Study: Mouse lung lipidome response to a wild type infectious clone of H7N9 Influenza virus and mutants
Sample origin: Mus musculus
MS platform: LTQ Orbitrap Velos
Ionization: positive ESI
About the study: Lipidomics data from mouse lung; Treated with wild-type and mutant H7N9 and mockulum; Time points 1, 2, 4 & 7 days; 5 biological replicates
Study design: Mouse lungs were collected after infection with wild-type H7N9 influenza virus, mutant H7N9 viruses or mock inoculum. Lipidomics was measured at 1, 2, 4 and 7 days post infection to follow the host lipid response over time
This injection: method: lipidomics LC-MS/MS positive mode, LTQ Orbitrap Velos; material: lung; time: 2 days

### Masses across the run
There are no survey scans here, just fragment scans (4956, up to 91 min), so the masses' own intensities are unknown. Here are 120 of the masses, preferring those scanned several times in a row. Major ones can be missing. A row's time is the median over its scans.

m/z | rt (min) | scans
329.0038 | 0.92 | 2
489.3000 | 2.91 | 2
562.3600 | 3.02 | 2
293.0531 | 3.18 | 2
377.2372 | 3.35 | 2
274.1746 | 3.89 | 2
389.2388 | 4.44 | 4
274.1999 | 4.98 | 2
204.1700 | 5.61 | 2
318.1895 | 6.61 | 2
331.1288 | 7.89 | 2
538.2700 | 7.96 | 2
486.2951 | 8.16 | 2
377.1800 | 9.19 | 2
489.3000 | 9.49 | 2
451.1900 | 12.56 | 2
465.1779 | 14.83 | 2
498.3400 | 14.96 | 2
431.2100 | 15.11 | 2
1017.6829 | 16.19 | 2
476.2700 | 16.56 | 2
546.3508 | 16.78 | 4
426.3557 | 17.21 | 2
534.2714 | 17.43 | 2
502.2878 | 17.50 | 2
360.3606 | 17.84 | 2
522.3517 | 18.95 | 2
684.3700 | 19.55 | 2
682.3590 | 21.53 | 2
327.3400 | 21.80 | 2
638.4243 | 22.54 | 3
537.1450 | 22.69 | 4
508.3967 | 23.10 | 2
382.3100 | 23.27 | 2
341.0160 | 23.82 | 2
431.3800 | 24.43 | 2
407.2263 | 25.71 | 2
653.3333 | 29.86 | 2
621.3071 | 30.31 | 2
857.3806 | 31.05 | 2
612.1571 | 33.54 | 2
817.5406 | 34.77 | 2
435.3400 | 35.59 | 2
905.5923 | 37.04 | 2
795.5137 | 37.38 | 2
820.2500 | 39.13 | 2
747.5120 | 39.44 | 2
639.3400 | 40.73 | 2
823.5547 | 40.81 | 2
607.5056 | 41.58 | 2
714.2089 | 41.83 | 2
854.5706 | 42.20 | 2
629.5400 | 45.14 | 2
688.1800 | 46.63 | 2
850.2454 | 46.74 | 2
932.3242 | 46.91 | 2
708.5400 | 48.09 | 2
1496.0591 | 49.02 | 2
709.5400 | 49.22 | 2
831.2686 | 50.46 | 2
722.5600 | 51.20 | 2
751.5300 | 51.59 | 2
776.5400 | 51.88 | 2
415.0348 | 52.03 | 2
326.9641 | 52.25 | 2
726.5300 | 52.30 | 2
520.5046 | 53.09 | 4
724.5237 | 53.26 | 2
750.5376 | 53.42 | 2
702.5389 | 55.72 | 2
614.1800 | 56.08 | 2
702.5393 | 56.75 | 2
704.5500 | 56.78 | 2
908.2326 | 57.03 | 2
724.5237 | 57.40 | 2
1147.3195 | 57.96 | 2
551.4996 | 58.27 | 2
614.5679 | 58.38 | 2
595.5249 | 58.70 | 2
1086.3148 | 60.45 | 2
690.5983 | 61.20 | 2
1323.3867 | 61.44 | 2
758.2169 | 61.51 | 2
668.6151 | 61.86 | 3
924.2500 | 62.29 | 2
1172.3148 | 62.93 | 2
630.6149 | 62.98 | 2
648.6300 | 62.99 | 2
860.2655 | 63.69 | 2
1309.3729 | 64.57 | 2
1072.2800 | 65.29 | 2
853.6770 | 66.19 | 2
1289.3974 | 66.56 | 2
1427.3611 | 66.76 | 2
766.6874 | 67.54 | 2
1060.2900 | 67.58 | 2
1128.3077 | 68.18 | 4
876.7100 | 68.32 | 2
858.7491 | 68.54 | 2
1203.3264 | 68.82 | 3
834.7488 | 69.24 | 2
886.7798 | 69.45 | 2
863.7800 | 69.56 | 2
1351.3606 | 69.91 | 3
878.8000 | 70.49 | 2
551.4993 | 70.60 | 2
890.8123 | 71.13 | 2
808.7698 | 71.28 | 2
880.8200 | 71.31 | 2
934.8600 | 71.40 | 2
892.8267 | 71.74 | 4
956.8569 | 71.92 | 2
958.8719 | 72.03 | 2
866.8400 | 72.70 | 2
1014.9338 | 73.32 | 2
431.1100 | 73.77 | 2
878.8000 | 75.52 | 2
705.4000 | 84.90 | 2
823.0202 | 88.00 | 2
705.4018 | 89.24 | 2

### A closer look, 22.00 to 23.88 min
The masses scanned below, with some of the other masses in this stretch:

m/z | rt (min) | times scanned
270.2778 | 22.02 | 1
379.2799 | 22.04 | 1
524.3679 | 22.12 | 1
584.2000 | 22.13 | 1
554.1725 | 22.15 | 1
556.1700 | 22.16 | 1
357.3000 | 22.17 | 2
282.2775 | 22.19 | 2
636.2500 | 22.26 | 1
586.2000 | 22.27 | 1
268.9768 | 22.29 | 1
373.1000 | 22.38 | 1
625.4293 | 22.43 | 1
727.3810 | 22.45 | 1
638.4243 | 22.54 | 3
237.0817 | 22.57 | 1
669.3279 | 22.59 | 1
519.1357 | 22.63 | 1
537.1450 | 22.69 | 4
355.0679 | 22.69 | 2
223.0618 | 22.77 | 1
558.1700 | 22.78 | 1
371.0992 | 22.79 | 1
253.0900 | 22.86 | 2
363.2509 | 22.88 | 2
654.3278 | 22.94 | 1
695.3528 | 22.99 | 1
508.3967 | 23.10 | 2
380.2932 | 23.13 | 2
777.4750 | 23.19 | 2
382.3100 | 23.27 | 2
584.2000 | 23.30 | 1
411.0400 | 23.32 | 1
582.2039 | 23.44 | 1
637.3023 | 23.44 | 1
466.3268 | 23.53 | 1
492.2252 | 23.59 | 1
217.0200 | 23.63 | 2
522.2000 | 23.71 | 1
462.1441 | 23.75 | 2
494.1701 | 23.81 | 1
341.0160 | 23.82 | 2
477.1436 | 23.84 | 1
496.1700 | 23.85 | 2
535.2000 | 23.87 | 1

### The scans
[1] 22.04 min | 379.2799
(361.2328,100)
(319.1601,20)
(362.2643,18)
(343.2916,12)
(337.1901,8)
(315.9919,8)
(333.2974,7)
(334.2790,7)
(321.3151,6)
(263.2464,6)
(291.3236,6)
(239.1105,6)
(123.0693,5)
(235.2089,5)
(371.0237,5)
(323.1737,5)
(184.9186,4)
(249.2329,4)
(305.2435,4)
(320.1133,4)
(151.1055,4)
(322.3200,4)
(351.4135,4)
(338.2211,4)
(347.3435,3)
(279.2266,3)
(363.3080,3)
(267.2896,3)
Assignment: Composition C21H40NaO4+; not identified further. This ion alone may not settle the call. Some main peaks are unassigned, so the spectrum may be mixed.

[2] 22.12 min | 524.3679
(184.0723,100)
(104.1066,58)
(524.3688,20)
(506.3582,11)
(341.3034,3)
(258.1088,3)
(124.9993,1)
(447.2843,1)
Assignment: Fragments: 506.3582 C26H53NO6P+, 184.0723 C5H15NO4P+, 104.1066 C5H14NO+. lysophosphatidylcholine; LPC 18:0; C26H54NO7P; [M+H]+. Branching and the place of the chain on the backbone are not determined.

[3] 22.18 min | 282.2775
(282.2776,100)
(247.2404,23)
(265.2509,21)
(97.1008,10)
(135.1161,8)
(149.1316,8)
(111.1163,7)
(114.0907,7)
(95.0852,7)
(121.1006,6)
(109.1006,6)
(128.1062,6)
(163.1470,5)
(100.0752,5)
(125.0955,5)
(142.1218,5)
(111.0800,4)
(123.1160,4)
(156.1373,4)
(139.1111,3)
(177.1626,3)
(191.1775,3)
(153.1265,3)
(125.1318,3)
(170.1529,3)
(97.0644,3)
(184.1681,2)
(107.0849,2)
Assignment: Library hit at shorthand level: FA 18:1 amide | C18H35NO | [M+H]+. Double-bond position and branching are not determined.

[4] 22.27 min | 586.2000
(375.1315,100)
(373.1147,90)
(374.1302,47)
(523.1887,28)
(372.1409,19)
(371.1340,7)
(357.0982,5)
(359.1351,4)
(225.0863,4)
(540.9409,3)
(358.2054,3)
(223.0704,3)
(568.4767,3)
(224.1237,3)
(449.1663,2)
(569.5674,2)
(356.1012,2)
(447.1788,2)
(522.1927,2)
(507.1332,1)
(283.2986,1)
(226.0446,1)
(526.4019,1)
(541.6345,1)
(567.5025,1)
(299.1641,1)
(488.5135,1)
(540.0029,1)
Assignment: Ranked ion formulas (unconfirmed): C28H32N3O11+, score 0.09.

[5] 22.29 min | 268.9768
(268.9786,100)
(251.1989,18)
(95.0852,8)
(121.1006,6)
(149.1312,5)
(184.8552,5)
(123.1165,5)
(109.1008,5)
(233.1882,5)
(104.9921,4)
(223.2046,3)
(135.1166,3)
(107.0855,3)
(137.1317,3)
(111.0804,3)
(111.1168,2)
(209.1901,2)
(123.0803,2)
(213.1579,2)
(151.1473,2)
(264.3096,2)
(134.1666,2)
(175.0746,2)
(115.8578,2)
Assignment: Not annotated.

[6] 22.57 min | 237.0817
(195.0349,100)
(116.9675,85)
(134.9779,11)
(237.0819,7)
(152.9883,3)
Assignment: Likely inorganic or metal-containing ion.

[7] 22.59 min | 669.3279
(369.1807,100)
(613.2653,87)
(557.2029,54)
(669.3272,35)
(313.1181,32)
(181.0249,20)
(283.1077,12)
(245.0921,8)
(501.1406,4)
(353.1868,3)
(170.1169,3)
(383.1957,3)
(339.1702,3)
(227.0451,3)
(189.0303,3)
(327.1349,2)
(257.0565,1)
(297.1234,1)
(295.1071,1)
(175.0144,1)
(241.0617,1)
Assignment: Ranked ion formulas (unconfirmed): C41H46N2NaO5+, score 0.11. Precursor loses C4H8 to 613.2653.

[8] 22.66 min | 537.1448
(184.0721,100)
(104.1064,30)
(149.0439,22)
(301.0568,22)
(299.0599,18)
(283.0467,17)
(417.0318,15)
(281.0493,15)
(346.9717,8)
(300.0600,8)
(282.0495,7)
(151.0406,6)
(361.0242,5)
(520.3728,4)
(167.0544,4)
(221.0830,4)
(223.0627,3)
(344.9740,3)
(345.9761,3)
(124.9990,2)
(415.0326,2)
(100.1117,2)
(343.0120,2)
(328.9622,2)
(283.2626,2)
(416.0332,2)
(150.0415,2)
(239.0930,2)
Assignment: Low-mass fragments fit 149.0439 C5H9O5+, 104.1064 C5H14NO+.

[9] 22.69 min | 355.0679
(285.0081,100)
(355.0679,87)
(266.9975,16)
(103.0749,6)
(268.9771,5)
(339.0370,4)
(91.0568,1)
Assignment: Likely siloxane background ion.

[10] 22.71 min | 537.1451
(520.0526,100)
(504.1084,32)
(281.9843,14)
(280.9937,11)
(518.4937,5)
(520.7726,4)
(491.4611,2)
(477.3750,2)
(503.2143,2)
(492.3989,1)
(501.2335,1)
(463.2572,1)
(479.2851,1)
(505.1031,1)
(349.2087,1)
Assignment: Likely siloxane background ion. A better scan would help confirm this.

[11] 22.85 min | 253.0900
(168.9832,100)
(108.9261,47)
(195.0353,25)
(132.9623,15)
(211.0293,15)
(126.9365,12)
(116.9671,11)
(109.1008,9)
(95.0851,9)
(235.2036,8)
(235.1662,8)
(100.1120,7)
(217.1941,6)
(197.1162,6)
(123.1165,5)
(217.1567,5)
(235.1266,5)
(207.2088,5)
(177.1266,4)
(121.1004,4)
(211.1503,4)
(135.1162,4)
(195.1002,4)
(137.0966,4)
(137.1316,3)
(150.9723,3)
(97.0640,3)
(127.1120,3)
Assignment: Low-mass fragments fit 123.1165 C9H15+, 109.1008 C8H13+, 95.0851 C7H11+.

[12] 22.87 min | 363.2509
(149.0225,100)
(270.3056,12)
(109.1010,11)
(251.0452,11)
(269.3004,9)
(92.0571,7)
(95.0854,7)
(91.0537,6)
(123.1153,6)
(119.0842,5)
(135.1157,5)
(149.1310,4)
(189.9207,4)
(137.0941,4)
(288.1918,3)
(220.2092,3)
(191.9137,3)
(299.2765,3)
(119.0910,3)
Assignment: Likely formula C22H34O4 ([M+H]+, ion C22H35O4+). Class: Benzene and substituted derivatives. A better scan would help confirm this.
Possible structures for C22H34O4 [M+H]+ (probability): Diheptyl phthalate, CCCCCCCOC(=O)c1ccccc1C(=O)OCCCCCCC (0.08); 2-tetradecoxycarbonylbenzoic acid, CCCCCCCCCCCCCCOC(=O)c1ccccc1C(=O)O (0.04); Diisoheptyl phthalate, CC(C)CCCCOC(=O)c1ccccc1C(=O)OCCCCC(C)C (0.04); something else (0.84)

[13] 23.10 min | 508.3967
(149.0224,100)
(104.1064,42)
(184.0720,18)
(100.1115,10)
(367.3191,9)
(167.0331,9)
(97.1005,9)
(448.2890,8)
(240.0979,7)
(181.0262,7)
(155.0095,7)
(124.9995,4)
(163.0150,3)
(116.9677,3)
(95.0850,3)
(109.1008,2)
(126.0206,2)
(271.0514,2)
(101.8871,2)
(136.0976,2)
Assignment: Low-mass fragments fit 104.1064 C5H14NO+, 100.1115 C6H14N+, 97.1005 C7H13+.

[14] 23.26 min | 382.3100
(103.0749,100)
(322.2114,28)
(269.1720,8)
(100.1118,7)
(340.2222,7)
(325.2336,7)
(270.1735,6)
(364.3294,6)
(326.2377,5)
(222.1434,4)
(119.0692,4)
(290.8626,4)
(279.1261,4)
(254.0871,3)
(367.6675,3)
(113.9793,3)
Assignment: Low-mass fragments fit 103.0749 C5H11O2+, 100.1118 C6H14N+.

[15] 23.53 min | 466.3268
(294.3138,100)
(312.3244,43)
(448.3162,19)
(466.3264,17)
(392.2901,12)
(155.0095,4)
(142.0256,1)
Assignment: Likely formula C23H48NO6P ([M+H]+, ion C23H49NO6P+).

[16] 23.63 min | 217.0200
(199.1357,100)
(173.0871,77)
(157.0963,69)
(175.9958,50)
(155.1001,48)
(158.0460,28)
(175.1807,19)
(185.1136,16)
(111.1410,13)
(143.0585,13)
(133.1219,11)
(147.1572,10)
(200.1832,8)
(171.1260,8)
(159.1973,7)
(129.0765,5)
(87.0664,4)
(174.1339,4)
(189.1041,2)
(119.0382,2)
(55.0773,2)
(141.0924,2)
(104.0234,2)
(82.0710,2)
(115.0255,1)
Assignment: No confident match or formula.

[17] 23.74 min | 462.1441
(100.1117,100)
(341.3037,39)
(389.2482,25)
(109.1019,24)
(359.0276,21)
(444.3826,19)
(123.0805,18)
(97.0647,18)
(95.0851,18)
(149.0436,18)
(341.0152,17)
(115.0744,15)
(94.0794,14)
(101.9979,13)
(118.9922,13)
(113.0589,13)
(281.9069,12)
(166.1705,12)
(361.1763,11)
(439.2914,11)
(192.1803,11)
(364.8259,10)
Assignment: Low-mass fragments fit 123.0805 C8H11O+, 100.1117 C6H14N+, 97.0647 C6H9O+, 95.0851 C7H11+.

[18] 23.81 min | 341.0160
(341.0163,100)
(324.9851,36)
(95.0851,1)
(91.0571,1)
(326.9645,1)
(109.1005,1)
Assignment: Ranked ion formulas (unconfirmed): C14H14ClN2O2S2+, score 0.28.

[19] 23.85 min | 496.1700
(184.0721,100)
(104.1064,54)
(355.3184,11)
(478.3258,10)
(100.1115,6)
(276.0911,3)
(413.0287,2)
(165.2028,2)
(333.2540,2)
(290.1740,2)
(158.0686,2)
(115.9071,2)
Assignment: Ranked ion formulas (unconfirmed): C28H27NNaO6+, score 0.10. Low-mass fragments fit 104.1064 C5H14NO+, 100.1115 C6H14N+.

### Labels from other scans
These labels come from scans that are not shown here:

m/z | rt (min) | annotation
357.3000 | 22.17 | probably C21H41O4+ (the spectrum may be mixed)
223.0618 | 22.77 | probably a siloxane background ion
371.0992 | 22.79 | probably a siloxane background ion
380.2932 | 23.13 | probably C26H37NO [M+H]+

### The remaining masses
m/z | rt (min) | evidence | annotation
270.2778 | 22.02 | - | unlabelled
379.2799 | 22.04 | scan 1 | probably C21H40NaO4+ (the spectrum may be mixed)
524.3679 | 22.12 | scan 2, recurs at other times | LPC 18:0, C26H54NO7P [M+H]+ (perhaps background, or a peak's tail)
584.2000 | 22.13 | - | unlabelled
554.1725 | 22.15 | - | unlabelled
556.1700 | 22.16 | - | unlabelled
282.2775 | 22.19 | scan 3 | putatively FA 18:1 amide, C18H35NO [M+H]+, usually a lab contaminant
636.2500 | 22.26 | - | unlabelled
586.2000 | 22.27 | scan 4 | unlabelled
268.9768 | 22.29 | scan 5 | unlabelled
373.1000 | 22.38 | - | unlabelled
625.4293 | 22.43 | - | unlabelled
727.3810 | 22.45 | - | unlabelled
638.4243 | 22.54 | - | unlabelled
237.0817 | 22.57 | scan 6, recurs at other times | probably an inorganic or metal-containing ion (perhaps background, or a peak's tail)
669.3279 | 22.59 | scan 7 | unlabelled
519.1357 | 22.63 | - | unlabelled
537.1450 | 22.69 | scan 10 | probably a siloxane background ion
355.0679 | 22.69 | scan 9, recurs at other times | probably a siloxane background ion (perhaps background, or a peak's tail)
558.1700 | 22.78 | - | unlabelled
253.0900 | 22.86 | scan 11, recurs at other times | unlabelled (perhaps background, or a peak's tail)
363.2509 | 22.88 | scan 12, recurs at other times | probably C22H34O4 [M+H]+ (perhaps background, or a peak's tail)
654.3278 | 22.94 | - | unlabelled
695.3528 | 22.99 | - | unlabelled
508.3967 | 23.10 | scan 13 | unlabelled
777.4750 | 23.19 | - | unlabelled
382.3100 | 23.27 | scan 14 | unlabelled
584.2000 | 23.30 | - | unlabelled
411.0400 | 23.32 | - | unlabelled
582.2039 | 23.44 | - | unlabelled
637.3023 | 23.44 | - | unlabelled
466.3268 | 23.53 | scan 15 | probably C23H48NO6P [M+H]+
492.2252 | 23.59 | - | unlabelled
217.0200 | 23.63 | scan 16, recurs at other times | unlabelled (perhaps background, or a peak's tail)
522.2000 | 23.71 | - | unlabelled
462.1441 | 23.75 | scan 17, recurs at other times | unlabelled (perhaps background, or a peak's tail)
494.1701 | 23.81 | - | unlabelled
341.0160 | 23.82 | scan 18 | unlabelled
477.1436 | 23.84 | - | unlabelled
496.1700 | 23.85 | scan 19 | unlabelled
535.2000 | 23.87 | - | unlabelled